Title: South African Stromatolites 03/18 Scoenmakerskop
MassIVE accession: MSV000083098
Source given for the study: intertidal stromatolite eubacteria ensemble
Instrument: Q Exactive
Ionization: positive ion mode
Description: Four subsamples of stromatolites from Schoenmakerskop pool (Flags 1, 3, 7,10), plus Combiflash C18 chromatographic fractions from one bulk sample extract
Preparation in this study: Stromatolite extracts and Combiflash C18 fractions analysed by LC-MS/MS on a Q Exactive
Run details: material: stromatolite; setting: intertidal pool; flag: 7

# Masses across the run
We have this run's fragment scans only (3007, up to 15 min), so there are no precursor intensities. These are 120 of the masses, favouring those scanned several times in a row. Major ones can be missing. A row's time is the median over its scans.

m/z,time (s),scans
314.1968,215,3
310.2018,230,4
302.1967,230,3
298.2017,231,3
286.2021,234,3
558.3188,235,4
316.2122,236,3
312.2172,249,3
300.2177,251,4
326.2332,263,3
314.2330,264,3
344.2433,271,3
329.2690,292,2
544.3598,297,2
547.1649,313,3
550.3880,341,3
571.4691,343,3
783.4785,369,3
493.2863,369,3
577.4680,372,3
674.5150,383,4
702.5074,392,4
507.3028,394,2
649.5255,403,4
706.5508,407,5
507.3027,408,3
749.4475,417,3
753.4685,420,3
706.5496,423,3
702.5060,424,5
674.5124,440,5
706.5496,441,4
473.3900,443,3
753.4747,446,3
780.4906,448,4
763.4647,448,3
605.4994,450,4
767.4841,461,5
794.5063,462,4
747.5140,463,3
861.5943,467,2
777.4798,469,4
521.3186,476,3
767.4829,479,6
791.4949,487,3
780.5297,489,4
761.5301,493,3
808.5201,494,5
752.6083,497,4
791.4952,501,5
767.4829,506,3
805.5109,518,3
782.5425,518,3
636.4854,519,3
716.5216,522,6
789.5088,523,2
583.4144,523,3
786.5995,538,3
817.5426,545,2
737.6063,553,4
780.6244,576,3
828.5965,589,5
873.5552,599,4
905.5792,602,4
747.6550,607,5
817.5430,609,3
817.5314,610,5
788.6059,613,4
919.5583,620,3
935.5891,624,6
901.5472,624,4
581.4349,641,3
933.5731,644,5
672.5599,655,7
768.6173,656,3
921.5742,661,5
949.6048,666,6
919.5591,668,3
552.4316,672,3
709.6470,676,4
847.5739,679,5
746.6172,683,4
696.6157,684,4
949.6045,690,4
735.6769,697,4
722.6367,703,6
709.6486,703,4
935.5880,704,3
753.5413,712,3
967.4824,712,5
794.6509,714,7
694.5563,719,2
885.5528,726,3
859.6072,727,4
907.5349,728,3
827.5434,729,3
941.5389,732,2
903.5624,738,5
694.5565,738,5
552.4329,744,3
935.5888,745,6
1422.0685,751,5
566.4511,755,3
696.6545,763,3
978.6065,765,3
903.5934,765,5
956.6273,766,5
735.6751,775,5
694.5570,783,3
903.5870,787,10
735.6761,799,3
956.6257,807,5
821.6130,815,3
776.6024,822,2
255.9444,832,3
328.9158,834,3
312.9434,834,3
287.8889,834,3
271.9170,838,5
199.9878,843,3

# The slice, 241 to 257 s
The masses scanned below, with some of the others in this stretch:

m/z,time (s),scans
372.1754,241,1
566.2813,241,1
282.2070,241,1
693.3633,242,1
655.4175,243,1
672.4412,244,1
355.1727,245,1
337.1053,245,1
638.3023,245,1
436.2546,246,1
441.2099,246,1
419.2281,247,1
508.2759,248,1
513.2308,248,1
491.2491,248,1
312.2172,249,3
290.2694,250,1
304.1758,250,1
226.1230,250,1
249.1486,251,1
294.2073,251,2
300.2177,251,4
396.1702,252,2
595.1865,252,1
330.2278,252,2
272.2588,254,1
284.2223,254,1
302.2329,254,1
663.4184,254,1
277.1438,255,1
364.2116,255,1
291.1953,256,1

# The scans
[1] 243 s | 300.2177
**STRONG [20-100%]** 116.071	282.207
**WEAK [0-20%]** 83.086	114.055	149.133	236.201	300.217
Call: Ion C16H30NO4+, likely [M+H]+ of C16H29NO4; structure open. Confidence 0.97. Likely class: Carboxylic acids and derivatives.
Ranked candidates for C16H29NO4 [M+H]+: 9% 3-hydroxyundecanoyl proline, CCCCCCCCC(O)CC(=O)N1CCCC1C(=O)O (in silico); 91% none of these
Annotated peaks: 83.086 = C6H11+; 116.071 = C5H10NO2+; 236.201 = C15H26NO+ loss of CH2O2 + H2O; 282.207 = C16H28NO3+ loss of H2O; 300.217 = C16H30NO4+ (precursor)

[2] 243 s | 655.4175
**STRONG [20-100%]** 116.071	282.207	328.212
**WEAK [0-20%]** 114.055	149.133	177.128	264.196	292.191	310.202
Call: Best ion formula, uncertain: C34H59N2O10+. This ion alone may not settle the call. Confidence 0.90.
Annotated peaks: 114.055 = C5H8NO2+; 116.071 = C5H10NO2+; 149.133 = C11H17+; 282.207 = C16H28NO3+; 292.191 = C17H26NO3+; 310.202 = C17H28NO4+; 328.212 = C17H30NO5+

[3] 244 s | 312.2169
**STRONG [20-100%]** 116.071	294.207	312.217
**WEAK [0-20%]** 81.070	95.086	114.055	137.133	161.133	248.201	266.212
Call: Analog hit: 3-hydroxydecanoyl proline | CCCCCCCC(O)CC(=O)N1CCCC1C(=O)O | [M+H]+ | delta +26.0157 | +C2H2. So [M+H]+ of C17H29NO4. Probably C2H2 more (two carbons and a double bond); the site is not known. The scaffold is a hypothesis.
Annotated peaks: 81.070 = C6H9+; 95.086 = C7H11+; 114.055 = C5H8NO2+; 116.071 = C5H10NO2+; 137.133 = C10H17+; 161.133 = C12H17+; 248.201 = C16H26NO+ loss of CH2O2 + H2O; 266.212 = C16H28NO2+ loss of CH2O2; 294.207 = C17H28NO3+ loss of H2O; 312.217 = C17H30NO4+ (precursor)

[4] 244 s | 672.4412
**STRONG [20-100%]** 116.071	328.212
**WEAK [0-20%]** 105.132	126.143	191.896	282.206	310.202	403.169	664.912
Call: Best ion formula, uncertain: C34H62N3O10+. This ion alone may not settle the call. Confidence 0.68.
Annotated peaks: 116.071 = C5H10NO2+; 282.206 = C16H28NO3+; 310.202 = C17H28NO4+; 328.212 = C17H30NO5+

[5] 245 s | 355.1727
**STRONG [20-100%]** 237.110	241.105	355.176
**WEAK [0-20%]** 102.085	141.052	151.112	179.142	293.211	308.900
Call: Ion C16H28NaO7+, likely [M+Na]+ of C16H28O7; structure open. Confidence 0.95.
Ranked candidates for C16H28O7 [M+Na]+: 7% COC(=O)C(OC(=O)C(OC(=O)C(O)C(C)C)C(C)C)C(C)C; 3% CCCCC(O)C(=O)OC(=O)C(CCC)OC(=O)C(O)C(C)C; 90% none of these
Annotated peaks: 141.052 = C5H10NaO3+; 151.112 = C10H15O+; 237.110 = C11H18NaO4+; 241.105 = C10H18NaO5+; 355.176 = C16H28NaO7+ (precursor)

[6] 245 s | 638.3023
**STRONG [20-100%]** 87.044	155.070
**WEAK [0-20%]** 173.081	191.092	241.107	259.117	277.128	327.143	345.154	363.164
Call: Ion C28H48NO15+, likely [M+NH4]+ of C28H44O15; structure open. Confidence 1.00. Likely class: Carboxylic acids and derivatives.
Ranked candidates for C28H44O15 [M+NH4]+: 54% CC(O)CC(=O)OC(C)CC(=O)OC(C)CC(=O)OC(C)CC(=O)OC(C)CC(=O)OC(C)CC(=O)OC(C)CC(=O)O; 46% none of these
Annotated peaks: 87.044 = C4H7O2+; 155.070 = C8H11O3+; 173.081 = C8H13O4+; 191.092 = C8H15O5+; 241.107 = C12H17O5+; 259.117 = C12H19O6+; 277.128 = C12H21O7+; 327.143 = C16H23O7+; 345.154 = C16H25O8+

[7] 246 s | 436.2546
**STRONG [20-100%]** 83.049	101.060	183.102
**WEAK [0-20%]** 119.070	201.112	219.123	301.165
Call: Ion C20H38NO9+, likely [M+NH4]+ of C20H34O9; structure open. Confidence 0.99.
Annotated peaks: 83.049 = C5H7O+; 101.060 = C5H9O2+; 119.070 = C5H11O3+; 183.102 = C10H15O3+; 201.112 = C10H17O4+; 219.123 = C10H19O5+; 301.165 = C15H25O6+

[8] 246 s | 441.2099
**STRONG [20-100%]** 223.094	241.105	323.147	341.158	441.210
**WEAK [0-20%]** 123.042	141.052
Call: Comes out with scan 7, and the two masses fit one molecule, C20H34O9, as [M+NH4]+ there and [M+Na]+ here. That would make the ion C20H34NaO9+.
Annotated peaks: 123.042 = C5H8NaO2+; 141.052 = C5H10NaO3+; 223.094 = C10H16NaO4+; 241.105 = C10H18NaO5+; 323.147 = C15H24NaO6+; 341.158 = C15H26NaO7+; 441.210 = C20H34NaO9+ (precursor)

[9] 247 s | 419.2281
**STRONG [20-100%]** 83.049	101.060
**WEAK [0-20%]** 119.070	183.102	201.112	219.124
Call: Elutes with scan 7, and together they fit one molecule, C20H34O9, as [M+NH4]+ there and [M+H]+ here. So this ion is probably C20H35O9+.
Annotated peaks: 83.049 = C5H7O+; 101.060 = C5H9O2+; 119.070 = C5H11O3+; 183.102 = C10H15O3+; 201.112 = C10H17O4+

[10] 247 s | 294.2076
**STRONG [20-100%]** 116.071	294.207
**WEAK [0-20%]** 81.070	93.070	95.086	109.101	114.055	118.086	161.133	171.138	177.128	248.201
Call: Appears at about the same time as scan 3, and the two masses fit one molecule, C17H29NO4, as [M+H]+ there and [M+H-H2O]+ here. That would make the ion C17H28NO3+.
Annotated peaks: 81.070 = C6H9+; 93.070 = C7H9+; 95.086 = C7H11+; 109.101 = C8H13+; 114.055 = C5H8NO2+; 116.071 = C5H10NO2+; 161.133 = C12H17+; 294.207 = C17H28NO3+ (precursor)

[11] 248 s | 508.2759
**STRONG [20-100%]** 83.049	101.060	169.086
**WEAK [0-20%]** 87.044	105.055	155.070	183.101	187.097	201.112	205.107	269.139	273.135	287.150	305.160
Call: Ion C23H42NO11+, likely [M+NH4]+ of C23H38O11; structure open. Confidence 1.00. Likely class: Carboxylic acids and derivatives.
Annotated peaks: 83.049 = C5H7O+; 87.044 = C4H7O2+; 101.060 = C5H9O2+; 155.070 = C8H11O3+; 169.086 = C9H13O3+; 183.101 = C10H15O3+; 187.097 = C9H15O4+; 205.107 = C9H17O5+; 273.135 = C13H21O6+; 287.150 = C14H23O6+; 305.160 = C14H25O7+

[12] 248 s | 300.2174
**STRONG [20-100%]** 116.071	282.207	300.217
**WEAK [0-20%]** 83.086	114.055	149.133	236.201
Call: Ion C16H30NO4+, likely [M+H]+ of C16H29NO4; structure open. Confidence 0.97. Likely class: Carboxylic acids and derivatives.
Ranked candidates for C16H29NO4 [M+H]+: 9% 3-hydroxyundecanoyl proline, CCCCCCCCC(O)CC(=O)N1CCCC1C(=O)O (in silico); 91% none of these
Annotated peaks: 83.086 = C6H11+; 116.071 = C5H10NO2+; 149.133 = C11H17+; 236.201 = C15H26NO+ loss of CH2O2 + H2O; 282.207 = C16H28NO3+ loss of H2O; 300.217 = C16H30NO4+ (precursor)

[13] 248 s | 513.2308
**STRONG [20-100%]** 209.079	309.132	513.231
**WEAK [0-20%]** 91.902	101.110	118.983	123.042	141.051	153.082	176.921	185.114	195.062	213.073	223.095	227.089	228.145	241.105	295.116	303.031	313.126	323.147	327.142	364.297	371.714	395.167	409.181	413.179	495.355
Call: Appears at about the same time as scan 11, and together they fit one molecule, C23H38O11, as [M+NH4]+ there and [M+Na]+ here. That would make the ion C23H38NaO11+.
Annotated peaks: 123.042 = C5H8NaO2+; 141.051 = C5H10NaO3+; 185.114 = C8H18NaO3+; 195.062 = C8H12NaO4+; 209.079 = C9H14NaO4+; 213.073 = C8H14NaO5+; 223.095 = C10H16NaO4+; 227.089 = C9H16NaO5+; 241.105 = C10H18NaO5+; 295.116 = C13H20NaO6+; 309.132 = C14H22NaO6+; 313.126 = C13H22NaO7+; 323.147 = C15H24NaO6+; 327.142 = C14H24NaO7+; 395.167 = C18H28NaO8+; 413.179 = C18H30NaO9+; 513.231 = C23H38NaO11+ (precursor)

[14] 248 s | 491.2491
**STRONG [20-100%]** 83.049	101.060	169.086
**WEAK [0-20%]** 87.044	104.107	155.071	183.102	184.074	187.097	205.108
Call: Appears at about the same time as scan 11, and the two masses fit one molecule, C23H38O11, as [M+NH4]+ there and [M+H]+ here. So this ion is probably C23H39O11+.
Annotated peaks: 83.049 = C5H7O+; 87.044 = C4H7O2+; 101.060 = C5H9O2+; 155.071 = C8H11O3+; 169.086 = C9H13O3+; 183.102 = C10H15O3+; 187.097 = C9H15O4+

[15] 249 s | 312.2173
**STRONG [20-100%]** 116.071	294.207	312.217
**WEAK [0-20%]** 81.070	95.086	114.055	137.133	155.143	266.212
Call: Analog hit: 3-hydroxydecanoyl proline | CCCCCCCC(O)CC(=O)N1CCCC1C(=O)O | [M+H]+ | delta +26.0157 | +C2H2. Formula C17H29NO4, [M+H]+. Likely change: C2H2 more (two carbons and a double bond). The scaffold is a hypothesis.
Annotated peaks: 81.070 = C6H9+; 95.086 = C7H11+; 114.055 = C5H8NO2+; 116.071 = C5H10NO2+; 137.133 = C10H17+; 266.212 = C16H28NO2+ loss of CH2O2; 294.207 = C17H28NO3+ loss of H2O; 312.217 = C17H30NO4+ (precursor)

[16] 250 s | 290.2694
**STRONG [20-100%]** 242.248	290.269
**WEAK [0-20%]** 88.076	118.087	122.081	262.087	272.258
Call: Ion C16H36NO3+, likely [M+H]+ of C16H35NO3; structure open. Confidence 0.79. Likely class: Organonitrogen compounds.
Annotated peaks: 88.076 = C4H10NO+; 118.087 = C5H12NO2+; 122.081 = C4H12NO3+; 242.248 = C15H32NO+ loss of CH4O2; 272.258 = C16H34NO2+ loss of H2O; 290.269 = C16H36NO3+ (precursor)

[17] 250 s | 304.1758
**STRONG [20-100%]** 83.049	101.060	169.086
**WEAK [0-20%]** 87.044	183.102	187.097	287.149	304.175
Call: Ion formula C14H26NO6+; adduct and structure open. Confidence 1.00.
Annotated peaks: 83.049 = C5H7O+; 87.044 = C4H7O2+; 101.060 = C5H9O2+; 169.086 = C9H13O3+; 183.102 = C10H15O3+; 187.097 = C9H15O4+; 287.149 = C14H23O6+ loss of NH3; 304.175 = C14H26NO6+ (precursor)

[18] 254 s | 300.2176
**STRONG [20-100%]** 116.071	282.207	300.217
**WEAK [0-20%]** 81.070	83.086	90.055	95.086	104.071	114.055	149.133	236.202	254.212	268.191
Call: Ion C16H30NO4+, likely [M+H]+ of C16H29NO4; structure open. Confidence 0.96. Likely class: Carboxylic acids and derivatives.
Ranked candidates for C16H29NO4 [M+H]+: 9% 3-hydroxyundecanoyl proline, CCCCCCCCC(O)CC(=O)N1CCCC1C(=O)O (in silico); 91% none of these
Annotated peaks: 81.070 = C6H9+; 83.086 = C6H11+; 95.086 = C7H11+; 114.055 = C5H8NO2+; 116.071 = C5H10NO2+; 254.212 = C15H28NO2+ loss of CH2O2; 268.191 = C15H26NO3+ loss of CH4O; 282.207 = C16H28NO3+ loss of H2O; 300.217 = C16H30NO4+ (precursor)

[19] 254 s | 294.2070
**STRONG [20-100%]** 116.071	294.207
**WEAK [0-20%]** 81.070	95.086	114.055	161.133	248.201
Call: Comes out with scan 3, and together they fit one molecule, C17H29NO4, as [M+H]+ there and [M+H-H2O]+ here. So this ion is probably C17H28NO3+.
Annotated peaks: 81.070 = C6H9+; 95.086 = C7H11+; 114.055 = C5H8NO2+; 116.071 = C5H10NO2+; 161.133 = C12H17+; 294.207 = C17H28NO3+ (precursor)

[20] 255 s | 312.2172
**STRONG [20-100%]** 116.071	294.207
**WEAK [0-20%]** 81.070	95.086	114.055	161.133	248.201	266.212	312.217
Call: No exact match. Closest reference: 3-hydroxydecanoyl proline, CCCCCCCC(O)CC(=O)N1CCCC1C(=O)O ([M+H]+ 286.2013), shifted by +26.0157 (+C2H2). That gives C17H29NO4 ([M+H]+). Reads as C2H2 more (two carbons and a double bond). Treat the relationship as a lead only.
Annotated peaks: 81.070 = C6H9+; 95.086 = C7H11+; 114.055 = C5H8NO2+; 116.071 = C5H10NO2+; 161.133 = C12H17+; 248.201 = C16H26NO+ loss of CH2O2 + H2O; 266.212 = C16H28NO2+ loss of CH2O2; 294.207 = C17H28NO3+ loss of H2O; 312.217 = C17H30NO4+ (precursor)

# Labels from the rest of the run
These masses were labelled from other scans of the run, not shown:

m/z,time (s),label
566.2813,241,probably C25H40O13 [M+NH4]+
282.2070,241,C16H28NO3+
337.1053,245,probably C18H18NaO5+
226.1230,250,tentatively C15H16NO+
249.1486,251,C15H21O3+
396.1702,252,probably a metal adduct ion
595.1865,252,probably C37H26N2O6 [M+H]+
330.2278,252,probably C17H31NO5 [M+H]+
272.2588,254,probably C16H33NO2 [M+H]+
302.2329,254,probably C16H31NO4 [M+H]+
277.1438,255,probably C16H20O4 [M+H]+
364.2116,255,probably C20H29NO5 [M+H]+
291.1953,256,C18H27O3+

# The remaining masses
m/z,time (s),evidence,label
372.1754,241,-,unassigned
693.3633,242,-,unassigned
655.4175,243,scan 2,tentatively C34H59N2O10+
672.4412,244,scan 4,tentatively C34H62N3O10+
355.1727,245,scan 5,probably C16H28O7 [M+Na]+
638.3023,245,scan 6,probably C28H44O15 [M+NH4]+
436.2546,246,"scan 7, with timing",probably [M+NH4]+ of the molecule that gives 419.2281 (C20H34O9)
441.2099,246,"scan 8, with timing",probably [M+Na]+ of the molecule that gives 419.2281 (C20H34O9)
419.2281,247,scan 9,probably C20H34O9 [M+H]+
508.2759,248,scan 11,probably C23H38O11 [M+NH4]+
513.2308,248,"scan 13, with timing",probably [M+Na]+ of the molecule that gives 508.2759 (C23H38O11)
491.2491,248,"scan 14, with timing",probably [M+H]+ of the molecule that gives 508.2759 (C23H38O11)
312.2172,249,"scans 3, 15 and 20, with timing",probably [M+H-H2O]+ of the molecule that gives 330.2278 (C17H31NO5)
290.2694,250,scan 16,probably C16H35NO3 [M+H]+
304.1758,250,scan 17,C14H26NO6+
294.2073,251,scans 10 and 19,probably C17H27NO3 [M+H]+
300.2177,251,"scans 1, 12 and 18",probably C16H29NO4 [M+H]+
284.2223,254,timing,probably [M+H-H2O]+ of the molecule that gives 302.2329 (C16H31NO4)
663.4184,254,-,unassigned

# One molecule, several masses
- At 247 s, 3 masses probably come from one molecule, C20H34O9: 419.2281 [M+H]+, 441.2099 [M+Na]+ and 436.2546 [M+NH4]+.
- At 248 s, 3 masses probably come from one molecule, C23H38O11: 508.2759 [M+NH4]+, 491.2491 [M+H]+ and 513.2308 [M+Na]+.
- At 252 s, 2 masses probably come from one molecule, C17H31NO5: 330.2278 [M+H]+ and 312.2172 [M+H-H2O]+.
- At 254 s, 2 masses probably come from one molecule, C16H31NO4: 302.2329 [M+H]+ and 284.2223 [M+H-H2O]+.